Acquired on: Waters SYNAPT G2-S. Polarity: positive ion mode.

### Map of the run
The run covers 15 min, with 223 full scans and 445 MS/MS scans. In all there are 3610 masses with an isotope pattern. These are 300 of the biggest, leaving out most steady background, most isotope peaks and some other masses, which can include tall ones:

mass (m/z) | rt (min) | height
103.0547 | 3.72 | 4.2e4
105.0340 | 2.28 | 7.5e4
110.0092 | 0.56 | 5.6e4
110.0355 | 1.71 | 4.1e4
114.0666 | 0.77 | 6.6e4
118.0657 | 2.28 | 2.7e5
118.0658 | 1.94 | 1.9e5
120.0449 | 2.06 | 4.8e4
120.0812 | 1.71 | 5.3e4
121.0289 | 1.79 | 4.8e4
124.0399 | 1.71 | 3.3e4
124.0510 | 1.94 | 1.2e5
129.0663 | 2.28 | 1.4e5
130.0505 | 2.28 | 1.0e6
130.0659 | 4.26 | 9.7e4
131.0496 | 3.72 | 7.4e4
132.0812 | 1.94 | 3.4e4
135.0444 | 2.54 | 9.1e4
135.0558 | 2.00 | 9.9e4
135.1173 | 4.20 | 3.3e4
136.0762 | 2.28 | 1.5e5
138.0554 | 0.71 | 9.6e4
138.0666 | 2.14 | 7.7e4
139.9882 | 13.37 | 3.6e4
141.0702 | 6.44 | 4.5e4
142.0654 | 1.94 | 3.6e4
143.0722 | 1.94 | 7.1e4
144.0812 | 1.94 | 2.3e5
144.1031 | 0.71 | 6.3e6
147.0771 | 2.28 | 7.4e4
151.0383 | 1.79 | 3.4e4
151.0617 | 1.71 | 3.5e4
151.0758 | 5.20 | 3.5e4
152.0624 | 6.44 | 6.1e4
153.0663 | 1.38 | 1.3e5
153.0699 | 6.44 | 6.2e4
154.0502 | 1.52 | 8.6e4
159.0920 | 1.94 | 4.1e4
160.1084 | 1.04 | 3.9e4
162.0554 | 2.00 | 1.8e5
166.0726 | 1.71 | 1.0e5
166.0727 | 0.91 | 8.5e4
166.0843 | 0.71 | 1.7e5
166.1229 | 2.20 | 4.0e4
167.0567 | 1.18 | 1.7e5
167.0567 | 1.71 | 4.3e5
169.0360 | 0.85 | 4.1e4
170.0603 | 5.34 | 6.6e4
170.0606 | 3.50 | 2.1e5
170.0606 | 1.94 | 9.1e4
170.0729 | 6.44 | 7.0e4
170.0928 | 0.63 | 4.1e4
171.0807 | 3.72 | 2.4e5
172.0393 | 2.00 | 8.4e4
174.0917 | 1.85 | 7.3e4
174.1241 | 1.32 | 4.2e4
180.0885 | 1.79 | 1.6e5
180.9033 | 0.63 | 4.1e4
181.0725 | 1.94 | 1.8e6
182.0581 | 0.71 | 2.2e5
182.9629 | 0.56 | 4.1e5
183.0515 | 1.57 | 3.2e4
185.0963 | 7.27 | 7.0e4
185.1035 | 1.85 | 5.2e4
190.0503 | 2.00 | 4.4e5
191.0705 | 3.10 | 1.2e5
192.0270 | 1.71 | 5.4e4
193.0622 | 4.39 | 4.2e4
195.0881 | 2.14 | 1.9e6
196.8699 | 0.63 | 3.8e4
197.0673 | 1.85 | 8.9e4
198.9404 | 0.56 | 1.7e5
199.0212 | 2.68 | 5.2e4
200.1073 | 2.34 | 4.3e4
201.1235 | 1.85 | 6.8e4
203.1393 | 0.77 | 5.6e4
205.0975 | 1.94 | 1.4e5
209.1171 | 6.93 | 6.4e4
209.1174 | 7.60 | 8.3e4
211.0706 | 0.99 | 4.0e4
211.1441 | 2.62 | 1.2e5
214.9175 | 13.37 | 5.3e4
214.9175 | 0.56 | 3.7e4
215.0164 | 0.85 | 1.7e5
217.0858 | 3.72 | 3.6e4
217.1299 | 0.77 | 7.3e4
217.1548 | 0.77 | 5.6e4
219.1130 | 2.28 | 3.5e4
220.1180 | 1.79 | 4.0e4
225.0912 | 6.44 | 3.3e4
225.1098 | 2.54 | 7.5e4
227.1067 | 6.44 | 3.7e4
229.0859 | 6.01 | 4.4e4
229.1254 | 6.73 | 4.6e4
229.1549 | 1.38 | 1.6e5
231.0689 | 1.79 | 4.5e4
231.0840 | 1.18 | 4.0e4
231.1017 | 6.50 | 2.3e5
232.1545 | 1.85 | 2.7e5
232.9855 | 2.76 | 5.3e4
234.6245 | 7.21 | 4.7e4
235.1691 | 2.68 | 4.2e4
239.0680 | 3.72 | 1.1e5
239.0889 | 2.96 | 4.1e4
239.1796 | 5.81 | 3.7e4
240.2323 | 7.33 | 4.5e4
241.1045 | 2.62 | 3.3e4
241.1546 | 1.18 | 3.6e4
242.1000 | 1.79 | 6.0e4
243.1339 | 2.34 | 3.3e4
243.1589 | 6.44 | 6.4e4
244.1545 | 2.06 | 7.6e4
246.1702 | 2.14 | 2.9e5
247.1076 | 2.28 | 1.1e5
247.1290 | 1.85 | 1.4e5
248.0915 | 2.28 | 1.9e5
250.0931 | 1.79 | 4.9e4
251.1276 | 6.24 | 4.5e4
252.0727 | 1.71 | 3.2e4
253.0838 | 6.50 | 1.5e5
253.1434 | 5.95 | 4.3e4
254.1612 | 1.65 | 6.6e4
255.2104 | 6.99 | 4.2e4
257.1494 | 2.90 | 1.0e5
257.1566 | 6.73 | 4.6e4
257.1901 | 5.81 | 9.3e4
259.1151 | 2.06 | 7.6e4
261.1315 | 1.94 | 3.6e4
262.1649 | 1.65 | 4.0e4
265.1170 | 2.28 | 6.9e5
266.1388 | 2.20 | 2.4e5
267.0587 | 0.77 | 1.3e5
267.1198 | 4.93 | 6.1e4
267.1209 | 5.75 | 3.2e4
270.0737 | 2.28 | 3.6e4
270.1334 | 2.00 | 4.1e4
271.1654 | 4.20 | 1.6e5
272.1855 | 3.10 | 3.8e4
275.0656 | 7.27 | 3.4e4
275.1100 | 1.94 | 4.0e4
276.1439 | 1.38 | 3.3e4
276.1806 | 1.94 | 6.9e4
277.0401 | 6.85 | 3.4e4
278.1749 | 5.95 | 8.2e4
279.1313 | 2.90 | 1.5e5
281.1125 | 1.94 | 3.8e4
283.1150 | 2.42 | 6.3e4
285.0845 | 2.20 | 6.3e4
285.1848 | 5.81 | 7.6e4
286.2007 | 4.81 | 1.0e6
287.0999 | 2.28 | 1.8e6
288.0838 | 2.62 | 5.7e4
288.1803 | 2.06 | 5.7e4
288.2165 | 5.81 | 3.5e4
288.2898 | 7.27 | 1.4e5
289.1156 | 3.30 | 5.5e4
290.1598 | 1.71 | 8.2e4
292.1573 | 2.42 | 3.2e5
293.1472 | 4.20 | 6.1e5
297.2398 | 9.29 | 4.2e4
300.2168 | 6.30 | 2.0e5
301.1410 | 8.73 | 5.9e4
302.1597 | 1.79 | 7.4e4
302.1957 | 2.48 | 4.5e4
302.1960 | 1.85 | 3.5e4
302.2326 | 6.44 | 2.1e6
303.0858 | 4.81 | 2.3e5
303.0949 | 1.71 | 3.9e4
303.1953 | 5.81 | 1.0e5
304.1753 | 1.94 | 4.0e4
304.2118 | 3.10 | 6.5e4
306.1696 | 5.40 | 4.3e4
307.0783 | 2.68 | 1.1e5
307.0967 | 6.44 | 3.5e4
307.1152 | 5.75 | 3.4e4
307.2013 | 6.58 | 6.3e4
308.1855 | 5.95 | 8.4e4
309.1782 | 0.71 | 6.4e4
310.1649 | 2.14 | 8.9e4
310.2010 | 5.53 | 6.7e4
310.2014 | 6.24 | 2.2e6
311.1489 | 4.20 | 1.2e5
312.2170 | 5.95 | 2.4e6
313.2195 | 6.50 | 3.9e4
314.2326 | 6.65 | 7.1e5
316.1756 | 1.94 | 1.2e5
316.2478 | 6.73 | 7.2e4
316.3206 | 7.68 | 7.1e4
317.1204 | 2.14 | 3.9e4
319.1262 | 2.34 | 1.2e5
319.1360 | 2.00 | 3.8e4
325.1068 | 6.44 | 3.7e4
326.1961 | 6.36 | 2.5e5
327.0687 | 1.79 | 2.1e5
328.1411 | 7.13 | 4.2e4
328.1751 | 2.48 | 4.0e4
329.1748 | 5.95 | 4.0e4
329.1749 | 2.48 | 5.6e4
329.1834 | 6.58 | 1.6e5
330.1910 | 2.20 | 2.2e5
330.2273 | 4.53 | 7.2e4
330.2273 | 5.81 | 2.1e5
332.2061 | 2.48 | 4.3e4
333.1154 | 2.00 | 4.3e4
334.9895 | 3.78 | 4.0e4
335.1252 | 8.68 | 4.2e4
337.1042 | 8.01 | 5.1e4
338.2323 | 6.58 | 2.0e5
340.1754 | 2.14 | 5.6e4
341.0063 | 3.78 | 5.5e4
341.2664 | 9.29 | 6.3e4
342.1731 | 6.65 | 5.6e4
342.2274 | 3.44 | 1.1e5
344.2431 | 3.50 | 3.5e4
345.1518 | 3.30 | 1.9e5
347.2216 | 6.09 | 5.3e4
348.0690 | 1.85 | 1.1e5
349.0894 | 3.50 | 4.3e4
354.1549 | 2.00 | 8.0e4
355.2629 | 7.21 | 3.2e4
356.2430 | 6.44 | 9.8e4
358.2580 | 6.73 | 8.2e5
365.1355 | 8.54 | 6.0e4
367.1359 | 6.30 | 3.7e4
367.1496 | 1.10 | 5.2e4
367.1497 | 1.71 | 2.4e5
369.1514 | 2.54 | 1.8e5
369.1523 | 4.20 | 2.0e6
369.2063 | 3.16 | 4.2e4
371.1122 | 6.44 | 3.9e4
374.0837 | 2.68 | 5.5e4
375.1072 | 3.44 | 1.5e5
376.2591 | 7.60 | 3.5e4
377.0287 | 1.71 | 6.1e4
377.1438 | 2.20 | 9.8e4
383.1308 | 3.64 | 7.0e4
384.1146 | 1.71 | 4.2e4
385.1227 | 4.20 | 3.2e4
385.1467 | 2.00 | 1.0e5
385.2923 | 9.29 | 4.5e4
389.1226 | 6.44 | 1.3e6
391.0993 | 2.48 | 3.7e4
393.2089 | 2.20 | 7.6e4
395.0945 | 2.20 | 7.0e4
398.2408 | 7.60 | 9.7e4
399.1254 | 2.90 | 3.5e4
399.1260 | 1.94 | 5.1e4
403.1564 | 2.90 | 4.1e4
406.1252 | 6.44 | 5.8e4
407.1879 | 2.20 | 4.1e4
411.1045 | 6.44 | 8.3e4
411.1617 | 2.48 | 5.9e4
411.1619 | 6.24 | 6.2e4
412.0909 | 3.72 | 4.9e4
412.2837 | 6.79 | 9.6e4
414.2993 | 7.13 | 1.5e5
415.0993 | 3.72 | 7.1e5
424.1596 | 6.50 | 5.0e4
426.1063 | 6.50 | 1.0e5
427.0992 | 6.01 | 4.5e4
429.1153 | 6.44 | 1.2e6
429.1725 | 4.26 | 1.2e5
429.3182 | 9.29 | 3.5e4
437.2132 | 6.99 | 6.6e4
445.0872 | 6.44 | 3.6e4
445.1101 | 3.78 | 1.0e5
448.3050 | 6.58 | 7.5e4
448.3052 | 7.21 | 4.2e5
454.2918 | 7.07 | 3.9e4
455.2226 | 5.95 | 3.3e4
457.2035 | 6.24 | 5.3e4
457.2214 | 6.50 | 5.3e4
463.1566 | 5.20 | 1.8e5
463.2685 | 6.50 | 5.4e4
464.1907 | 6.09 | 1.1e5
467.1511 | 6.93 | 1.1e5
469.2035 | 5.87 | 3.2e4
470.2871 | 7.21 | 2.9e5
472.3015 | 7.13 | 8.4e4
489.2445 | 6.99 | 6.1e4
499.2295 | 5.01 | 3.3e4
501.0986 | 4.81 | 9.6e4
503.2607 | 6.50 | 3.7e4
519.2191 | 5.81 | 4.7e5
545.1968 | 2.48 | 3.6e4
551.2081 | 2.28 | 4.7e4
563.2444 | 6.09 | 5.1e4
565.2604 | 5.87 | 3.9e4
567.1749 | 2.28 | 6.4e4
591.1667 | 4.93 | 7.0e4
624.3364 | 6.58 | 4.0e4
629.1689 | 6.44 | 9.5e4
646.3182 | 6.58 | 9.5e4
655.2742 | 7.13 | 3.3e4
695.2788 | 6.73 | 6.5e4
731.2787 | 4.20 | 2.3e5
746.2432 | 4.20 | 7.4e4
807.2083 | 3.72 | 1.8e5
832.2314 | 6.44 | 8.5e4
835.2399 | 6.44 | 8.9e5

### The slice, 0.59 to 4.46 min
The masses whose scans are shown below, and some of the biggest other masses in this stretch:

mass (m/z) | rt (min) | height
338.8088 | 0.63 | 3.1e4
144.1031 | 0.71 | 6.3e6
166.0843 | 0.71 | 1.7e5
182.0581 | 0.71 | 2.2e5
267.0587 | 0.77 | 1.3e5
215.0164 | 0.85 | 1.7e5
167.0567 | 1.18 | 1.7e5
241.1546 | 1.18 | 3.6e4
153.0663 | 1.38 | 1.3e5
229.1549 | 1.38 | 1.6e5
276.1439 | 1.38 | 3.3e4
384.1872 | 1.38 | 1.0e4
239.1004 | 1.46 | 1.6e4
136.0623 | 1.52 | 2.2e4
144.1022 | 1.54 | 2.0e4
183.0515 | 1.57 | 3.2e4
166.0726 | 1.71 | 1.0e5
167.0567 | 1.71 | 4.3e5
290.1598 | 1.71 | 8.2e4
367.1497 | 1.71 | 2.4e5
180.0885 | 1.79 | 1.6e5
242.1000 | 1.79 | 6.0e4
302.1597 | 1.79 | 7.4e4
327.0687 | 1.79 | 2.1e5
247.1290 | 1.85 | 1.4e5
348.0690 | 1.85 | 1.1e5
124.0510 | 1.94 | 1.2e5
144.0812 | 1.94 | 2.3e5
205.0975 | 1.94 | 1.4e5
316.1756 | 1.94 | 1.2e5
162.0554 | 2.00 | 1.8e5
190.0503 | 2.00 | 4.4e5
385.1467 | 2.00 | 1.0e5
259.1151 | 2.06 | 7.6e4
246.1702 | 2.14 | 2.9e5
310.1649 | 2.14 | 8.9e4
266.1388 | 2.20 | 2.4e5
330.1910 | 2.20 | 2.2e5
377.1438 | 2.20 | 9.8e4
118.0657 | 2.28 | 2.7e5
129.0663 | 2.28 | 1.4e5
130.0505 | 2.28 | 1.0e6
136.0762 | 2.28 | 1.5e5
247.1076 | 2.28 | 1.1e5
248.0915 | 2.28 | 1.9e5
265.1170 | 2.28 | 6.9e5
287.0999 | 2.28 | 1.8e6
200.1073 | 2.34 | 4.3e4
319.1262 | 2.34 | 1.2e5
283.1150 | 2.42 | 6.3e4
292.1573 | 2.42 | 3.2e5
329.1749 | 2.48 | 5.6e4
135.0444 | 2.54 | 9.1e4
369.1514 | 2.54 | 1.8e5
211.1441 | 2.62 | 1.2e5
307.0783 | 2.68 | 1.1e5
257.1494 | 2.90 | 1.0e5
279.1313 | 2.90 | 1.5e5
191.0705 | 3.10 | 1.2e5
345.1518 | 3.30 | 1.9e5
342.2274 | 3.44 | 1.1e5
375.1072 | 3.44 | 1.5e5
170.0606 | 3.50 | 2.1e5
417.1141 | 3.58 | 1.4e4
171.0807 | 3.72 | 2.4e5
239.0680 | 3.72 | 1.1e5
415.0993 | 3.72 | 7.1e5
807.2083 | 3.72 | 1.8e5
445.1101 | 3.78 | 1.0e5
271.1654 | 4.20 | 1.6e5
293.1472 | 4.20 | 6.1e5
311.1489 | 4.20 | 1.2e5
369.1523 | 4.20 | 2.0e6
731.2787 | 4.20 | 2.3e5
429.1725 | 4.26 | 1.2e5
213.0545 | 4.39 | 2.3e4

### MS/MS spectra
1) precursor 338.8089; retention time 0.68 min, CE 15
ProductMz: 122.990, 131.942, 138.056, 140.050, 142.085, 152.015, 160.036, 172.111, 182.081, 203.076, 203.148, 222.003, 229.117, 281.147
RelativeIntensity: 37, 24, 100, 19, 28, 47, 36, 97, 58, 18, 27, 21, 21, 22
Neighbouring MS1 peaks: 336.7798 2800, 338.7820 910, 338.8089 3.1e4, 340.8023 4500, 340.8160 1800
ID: By mass alone: 138.056 C7H8NO2+.

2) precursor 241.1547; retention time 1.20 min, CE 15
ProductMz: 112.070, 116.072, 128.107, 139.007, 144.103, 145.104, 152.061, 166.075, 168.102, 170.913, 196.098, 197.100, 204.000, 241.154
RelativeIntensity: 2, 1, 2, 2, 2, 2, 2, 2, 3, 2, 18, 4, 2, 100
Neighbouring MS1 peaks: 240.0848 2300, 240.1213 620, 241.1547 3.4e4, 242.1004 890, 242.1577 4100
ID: Mass differences fit C2H7N to 196.098. Ion formula probably C12H21N2O3+. A better scan would help confirm this. Confidence 0.80.

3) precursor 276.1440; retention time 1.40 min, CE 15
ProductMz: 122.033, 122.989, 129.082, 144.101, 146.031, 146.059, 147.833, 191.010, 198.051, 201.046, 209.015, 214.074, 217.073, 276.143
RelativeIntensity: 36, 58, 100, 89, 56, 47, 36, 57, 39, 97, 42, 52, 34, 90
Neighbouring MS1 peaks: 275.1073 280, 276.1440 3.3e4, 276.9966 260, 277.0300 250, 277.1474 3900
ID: Mass differences fit C5H8O4 to 144.101.

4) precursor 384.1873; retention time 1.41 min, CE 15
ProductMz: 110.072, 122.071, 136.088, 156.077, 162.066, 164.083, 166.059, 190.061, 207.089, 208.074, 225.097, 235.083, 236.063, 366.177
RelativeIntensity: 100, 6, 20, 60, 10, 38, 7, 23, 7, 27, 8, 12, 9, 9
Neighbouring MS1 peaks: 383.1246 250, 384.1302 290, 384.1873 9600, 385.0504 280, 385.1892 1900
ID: Ion formula probably C16H26N5O6+. Confidence 0.64.
Chance of each structure for C16H25N5O6 [M+H]+: 0.14 CC(C)CC(N)C(=O)NC(CC(=O)O)C(=O)NC(Cc1cnc[nH]1)C(=O)O; 0.04 CC(C)CC(NC(=O)C(N)CC(=O)O)C(=O)NC(Cc1cnc[nH]1)C(=O)O; 0.03 CCC(C)C(N)C(=O)NC(CC(=O)O)C(=O)NC(Cc1cnc[nH]1)C(=O)O; 0.79 something else

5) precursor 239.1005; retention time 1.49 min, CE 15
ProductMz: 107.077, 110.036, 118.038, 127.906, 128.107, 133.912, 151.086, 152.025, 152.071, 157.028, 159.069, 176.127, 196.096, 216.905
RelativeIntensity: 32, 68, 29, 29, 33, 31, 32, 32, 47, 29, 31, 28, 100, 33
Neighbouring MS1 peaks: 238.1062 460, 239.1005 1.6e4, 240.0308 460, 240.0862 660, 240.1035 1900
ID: Mass differences fit HNCO to 196.096. Ion formula probably C11H15N2O4+. Another ion of the same compound would help confirm this.

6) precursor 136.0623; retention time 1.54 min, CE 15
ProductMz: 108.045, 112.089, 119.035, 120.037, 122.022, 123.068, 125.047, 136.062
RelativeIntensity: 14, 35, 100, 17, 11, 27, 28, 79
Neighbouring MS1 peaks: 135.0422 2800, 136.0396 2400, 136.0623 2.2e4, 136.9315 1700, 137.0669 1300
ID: Mass differences fit NH3 to 119.035. The ion is C5H6N5+.

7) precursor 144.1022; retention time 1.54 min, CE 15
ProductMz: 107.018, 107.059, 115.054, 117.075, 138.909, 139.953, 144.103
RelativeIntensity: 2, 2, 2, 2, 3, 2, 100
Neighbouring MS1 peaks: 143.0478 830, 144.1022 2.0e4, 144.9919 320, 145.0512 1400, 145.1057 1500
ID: Ion formula probably C7H14NO2+.

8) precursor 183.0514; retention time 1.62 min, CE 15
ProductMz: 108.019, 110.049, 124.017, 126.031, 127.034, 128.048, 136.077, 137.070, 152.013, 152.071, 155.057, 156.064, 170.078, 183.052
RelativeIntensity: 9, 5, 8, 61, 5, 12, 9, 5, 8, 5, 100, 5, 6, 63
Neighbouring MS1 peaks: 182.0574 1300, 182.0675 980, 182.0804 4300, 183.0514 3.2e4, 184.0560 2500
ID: Mass differences fit CO to 155.057. Ion C6H7N4O3+, likely [M+H]+ of C6H6N4O3; structure open. Confidence 0.93. Class: Imidazopyrimidines. A better scan would help confirm this.
Chance of each structure for C6H6N4O3 [M+H]+: 0.44 1-methyluric acid, Cn1c(=O)[nH]c2[nH]c(=O)[nH]c2c1=O; 0.11 CN1C(=O)NC(=N)C(=NC=O)C1=O; 0.05 2-methoxy-7,9-dihydro-1H-purine-6,8-dione, COc1nc2[nH]c(=O)[nH]c2c(=O)[nH]1; 0.40 something else

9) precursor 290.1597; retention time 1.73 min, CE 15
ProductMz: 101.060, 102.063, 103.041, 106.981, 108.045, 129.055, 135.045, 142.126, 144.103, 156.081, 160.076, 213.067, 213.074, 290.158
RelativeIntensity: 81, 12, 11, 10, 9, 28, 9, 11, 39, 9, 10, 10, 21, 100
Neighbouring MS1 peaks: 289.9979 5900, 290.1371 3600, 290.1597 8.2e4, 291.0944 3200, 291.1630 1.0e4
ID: Mass differences fit C6H10O4 to 144.103. Ion formula probably C13H24NO6+. A better scan would help confirm this. Confidence 0.80.

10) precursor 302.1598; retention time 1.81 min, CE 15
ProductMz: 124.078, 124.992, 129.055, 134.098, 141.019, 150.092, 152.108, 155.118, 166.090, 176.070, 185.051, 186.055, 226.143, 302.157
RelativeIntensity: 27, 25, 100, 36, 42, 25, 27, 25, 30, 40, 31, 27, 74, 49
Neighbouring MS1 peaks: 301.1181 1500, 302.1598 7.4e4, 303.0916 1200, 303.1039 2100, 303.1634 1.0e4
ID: Ion formula probably C14H24NO6+. A better scan would help confirm this. Much of the strong signal is not assigned to this ion.

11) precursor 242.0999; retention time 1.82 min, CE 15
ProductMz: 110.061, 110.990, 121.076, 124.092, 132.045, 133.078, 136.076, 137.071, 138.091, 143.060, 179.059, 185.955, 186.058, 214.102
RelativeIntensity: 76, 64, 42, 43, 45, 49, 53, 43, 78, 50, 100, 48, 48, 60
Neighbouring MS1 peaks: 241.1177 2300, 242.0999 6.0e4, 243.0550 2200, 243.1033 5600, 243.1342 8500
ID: The ion is C9H17NNaO5+. Another ion of the same compound would help confirm this. Much of the strong signal is not assigned to this ion.

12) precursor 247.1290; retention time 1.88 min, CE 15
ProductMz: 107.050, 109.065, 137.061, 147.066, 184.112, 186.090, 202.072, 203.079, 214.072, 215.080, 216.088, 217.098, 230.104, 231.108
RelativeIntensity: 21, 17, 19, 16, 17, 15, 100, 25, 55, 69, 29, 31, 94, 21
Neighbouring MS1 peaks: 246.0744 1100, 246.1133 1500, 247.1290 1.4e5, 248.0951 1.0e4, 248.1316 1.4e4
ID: Mass differences fit NH3 to 230.104, CH5N to 216.088, C2H7N to 202.072. Ion formula probably C10H19N2O5+. A better scan would help confirm this. Confidence 0.69.

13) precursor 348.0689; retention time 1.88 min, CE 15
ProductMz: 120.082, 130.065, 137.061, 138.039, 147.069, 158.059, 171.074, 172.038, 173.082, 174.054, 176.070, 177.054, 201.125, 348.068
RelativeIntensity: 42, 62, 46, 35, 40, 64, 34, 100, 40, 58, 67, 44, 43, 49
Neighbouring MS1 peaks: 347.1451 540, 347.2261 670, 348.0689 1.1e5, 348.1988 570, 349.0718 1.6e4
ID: Mass differences fit C6H8O6 to 172.038. Ion C14H15NNaO8+, likely [M+Na]+ of C14H15NO8; structure open. A better scan would help confirm this. Confidence 0.72.

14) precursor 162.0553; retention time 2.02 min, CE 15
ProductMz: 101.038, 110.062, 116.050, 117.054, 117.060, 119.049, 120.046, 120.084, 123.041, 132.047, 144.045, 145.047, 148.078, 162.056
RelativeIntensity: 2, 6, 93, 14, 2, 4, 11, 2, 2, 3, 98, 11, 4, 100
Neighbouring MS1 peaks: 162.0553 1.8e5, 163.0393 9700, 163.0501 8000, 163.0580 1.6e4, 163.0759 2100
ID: Mass differences fit H2O to 144.045, C2H2O to 120.046, CH2O2 to 116.050. Likely 2,4-Quinolinediol, Oc1cc(O)c2ccccc2n1 (C9H7NO2, [M+H]+). A better scan would help confirm this. Confidence 0.74.
Chance of each structure for C9H7NO2 [M+H]+: 0.74 2,4-Quinolinediol, Oc1cc(O)c2ccccc2n1; 0.26 something else

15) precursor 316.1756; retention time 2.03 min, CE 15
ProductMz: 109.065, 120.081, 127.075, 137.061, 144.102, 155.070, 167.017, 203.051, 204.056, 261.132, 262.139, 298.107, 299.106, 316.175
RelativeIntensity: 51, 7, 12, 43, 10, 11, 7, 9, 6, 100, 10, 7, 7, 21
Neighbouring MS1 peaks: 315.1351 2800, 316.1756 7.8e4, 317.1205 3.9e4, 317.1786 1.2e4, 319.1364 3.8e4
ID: Ion formula probably C15H26NO6+. Confidence 0.57.

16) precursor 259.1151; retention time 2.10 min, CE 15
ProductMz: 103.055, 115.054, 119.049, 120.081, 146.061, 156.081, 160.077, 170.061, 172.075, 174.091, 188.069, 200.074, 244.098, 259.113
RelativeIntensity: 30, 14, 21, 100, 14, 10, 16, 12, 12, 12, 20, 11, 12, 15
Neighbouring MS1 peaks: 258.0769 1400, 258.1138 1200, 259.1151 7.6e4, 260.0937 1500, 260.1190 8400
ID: By mass alone: 120.081 C8H10N+, 115.054 C9H7+, 103.055 C8H7+.

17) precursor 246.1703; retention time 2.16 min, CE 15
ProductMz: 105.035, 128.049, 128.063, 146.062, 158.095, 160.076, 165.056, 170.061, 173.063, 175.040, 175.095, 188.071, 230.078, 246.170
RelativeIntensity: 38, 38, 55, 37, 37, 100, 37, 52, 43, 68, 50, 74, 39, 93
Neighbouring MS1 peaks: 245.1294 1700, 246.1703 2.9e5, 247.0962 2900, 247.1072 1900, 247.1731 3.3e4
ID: Ion formula probably C12H24NO4+. A better scan would help confirm this. Much of the strong signal is not assigned to this ion.

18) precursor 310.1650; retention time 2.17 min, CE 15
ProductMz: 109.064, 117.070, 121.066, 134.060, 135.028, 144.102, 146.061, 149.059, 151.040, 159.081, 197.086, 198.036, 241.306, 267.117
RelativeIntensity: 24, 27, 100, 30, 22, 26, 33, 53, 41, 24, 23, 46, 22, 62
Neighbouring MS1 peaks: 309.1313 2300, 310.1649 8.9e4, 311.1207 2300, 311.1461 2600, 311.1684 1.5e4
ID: The ion is C16H24NO5+. A better scan would help confirm this.

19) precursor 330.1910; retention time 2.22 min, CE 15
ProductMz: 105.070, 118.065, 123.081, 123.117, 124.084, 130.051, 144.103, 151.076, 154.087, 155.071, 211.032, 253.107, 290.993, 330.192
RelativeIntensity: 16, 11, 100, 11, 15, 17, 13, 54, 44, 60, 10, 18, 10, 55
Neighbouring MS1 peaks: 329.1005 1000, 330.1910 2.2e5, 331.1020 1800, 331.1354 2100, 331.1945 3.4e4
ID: Ion formula probably C16H28NO6+. Confidence 0.78.

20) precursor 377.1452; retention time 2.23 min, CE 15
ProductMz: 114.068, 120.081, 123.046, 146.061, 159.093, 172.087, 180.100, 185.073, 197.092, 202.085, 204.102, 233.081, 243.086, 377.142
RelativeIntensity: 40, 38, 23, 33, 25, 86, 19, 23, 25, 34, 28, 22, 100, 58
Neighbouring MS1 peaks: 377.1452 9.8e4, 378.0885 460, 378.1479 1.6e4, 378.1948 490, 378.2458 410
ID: Tentatively Riboflavin, Cc1cc2nc3c(=O)[nH]c(=O)nc-3n(CC(O)C(O)C(O)CO)c2cc1C (C17H20N4O6, [M+H]+). Confidence 0.58.
Chance of each structure for C17H20N4O6 [M+H]+: 0.58 Riboflavin, Cc1cc2nc3c(=O)[nH]c(=O)nc-3n(CC(O)C(O)C(O)CO)c2cc1C; 0.09 Cc1ccc2c(nc3c(=O)[nH]c(=O)nc-3n2CC(O)C(O)C(O)CO)c1C; 0.33 something else

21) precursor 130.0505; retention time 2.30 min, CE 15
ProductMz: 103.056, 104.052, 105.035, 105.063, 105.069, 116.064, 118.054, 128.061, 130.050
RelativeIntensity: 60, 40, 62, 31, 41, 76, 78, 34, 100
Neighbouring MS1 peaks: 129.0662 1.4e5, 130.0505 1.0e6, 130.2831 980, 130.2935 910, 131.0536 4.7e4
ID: Ion formula probably C5H8NO3+. A better scan would help confirm this. Much of the strong signal is not assigned to this ion.

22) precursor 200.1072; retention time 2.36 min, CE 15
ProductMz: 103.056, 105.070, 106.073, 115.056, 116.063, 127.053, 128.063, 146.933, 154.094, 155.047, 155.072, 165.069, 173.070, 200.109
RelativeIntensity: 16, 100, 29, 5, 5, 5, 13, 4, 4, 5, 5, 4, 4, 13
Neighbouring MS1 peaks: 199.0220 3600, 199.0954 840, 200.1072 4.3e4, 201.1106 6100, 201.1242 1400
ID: Ion formula probably C13H14NO+. Confidence 0.70.

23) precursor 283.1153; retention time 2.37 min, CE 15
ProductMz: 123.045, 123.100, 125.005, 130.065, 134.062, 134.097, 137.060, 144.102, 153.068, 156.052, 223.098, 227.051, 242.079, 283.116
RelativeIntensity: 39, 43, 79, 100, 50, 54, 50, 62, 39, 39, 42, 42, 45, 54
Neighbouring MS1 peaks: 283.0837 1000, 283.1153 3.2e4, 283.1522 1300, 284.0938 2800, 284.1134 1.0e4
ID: By mass alone: 134.097 C9H12N+, 130.065 C9H8N+.

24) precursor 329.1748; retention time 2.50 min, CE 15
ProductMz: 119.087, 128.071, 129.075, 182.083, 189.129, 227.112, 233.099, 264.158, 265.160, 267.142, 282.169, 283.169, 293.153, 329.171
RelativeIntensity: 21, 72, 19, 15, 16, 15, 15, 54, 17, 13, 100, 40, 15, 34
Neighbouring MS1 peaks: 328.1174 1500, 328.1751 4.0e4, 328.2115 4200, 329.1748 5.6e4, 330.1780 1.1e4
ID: Mass differences fit 2 H2O to 293.153, CH2O2 to 283.169. Ion formula probably C20H25O4+. Much of the strong signal is not assigned to this ion.

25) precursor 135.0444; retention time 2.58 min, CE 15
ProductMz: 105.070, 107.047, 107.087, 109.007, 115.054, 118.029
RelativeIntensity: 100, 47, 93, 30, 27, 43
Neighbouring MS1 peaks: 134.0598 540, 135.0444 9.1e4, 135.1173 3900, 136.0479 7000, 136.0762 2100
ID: Ion formula probably C8H7O2+. A better scan would help confirm this. Much of the strong signal is not assigned to this ion.

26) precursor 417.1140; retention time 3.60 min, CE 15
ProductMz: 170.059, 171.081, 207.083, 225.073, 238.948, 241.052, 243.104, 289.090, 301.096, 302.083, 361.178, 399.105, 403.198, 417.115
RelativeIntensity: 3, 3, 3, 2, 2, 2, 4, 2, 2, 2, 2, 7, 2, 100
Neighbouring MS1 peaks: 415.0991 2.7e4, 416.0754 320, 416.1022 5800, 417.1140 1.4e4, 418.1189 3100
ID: Mass differences fit H2O to 399.105. Formula candidates: C23H15F2N4O2+ 0.34; C17H25N2O6S2+ 0.14.

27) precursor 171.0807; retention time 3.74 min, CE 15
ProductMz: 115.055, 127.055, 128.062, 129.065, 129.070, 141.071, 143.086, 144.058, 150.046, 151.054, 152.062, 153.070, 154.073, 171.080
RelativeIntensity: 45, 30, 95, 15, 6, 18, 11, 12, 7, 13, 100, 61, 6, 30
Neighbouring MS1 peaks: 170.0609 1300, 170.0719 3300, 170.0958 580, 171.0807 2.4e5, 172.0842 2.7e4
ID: Ion C12H11O+, likely [M+H]+ of C12H10O; structure open. Confidence 0.82.

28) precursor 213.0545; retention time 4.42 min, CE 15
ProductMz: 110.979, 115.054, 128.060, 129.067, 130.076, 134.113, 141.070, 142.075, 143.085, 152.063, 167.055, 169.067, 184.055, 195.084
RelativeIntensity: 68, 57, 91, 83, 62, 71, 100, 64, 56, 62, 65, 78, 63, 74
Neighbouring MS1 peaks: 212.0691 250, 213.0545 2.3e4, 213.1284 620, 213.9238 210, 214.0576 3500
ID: The ion is C13H9O3+. Much of the strong signal is not assigned to this ion.

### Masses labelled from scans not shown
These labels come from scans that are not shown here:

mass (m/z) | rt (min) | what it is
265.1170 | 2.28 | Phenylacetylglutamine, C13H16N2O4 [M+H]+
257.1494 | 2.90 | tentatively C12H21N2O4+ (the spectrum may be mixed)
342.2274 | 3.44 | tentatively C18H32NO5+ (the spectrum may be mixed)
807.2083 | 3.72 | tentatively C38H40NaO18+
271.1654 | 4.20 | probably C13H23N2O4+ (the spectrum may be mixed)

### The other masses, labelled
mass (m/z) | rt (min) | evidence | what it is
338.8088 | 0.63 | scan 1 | unlabelled
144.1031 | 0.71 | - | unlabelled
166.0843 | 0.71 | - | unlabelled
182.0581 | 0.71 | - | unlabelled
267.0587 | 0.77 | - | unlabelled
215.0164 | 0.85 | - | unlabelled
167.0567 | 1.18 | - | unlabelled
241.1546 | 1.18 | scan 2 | tentatively C12H21N2O3+
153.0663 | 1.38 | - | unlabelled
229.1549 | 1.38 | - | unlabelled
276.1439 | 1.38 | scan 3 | unlabelled
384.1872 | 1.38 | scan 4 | tentatively C16H26N5O6+
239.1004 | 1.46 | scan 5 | tentatively C11H15N2O4+
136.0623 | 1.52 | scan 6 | probably C5H6N5+
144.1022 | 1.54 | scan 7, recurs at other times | tentatively C7H14NO2+ (perhaps background, or a peak's tail)
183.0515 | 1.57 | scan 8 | probably C6H6N4O3 [M+H]+
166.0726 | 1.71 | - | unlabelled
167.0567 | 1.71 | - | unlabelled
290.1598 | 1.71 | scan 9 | tentatively C13H24NO6+
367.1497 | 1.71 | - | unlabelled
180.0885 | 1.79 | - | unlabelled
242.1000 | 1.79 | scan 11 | probably C9H17NNaO5+ (the spectrum may be mixed)
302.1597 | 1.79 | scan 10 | tentatively C14H24NO6+ (the spectrum may be mixed)
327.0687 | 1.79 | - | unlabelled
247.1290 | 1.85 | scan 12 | tentatively C10H19N2O5+
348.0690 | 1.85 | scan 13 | probably C14H15NO8 [M+Na]+
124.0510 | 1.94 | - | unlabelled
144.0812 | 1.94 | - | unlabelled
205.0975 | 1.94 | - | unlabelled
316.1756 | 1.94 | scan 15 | tentatively C15H26NO6+
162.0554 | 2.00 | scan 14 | likely 2,4-Quinolinediol, C9H7NO2 [M+H]+
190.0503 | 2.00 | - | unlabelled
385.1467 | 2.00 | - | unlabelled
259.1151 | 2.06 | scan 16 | unlabelled
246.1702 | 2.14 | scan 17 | tentatively C12H24NO4+ (the spectrum may be mixed)
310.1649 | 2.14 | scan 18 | probably C16H24NO5+
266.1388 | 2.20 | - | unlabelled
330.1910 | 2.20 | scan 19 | tentatively C16H28NO6+
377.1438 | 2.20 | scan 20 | tentatively Riboflavin, C17H20N4O6 [M+H]+
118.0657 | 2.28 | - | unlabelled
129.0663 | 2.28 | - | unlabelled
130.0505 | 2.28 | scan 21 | tentatively C5H8NO3+ (the spectrum may be mixed)
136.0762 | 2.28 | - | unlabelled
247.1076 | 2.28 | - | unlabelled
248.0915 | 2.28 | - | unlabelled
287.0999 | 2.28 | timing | probably [M+Na]+ of the molecule that gives 265.1170 (Phenylacetylglutamine)
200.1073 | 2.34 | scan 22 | tentatively C13H14NO+
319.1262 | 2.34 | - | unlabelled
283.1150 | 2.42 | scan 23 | unlabelled
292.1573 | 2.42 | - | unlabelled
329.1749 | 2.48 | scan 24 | tentatively C20H25O4+ (the spectrum may be mixed)
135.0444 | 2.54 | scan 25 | tentatively C8H7O2+ (the spectrum may be mixed)
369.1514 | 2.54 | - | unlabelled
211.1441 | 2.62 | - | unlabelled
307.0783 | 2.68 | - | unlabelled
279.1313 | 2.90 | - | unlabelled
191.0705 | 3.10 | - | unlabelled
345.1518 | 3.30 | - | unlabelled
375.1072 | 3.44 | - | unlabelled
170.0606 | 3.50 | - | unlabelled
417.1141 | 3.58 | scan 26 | unlabelled
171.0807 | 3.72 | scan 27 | probably C12H10O [M+H]+
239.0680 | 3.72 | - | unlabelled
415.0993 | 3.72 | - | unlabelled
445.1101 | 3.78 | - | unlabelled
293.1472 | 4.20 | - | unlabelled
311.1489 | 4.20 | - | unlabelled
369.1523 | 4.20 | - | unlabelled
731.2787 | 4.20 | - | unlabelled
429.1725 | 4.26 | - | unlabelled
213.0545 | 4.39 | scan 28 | probably C13H9O3+ (the spectrum may be mixed)

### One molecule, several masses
- At 2.28 min, 2 masses probably come from one molecule, Phenylacetylglutamine (C13H16N2O4): 265.1170 [M+H]+ and 287.0999 [M+Na]+.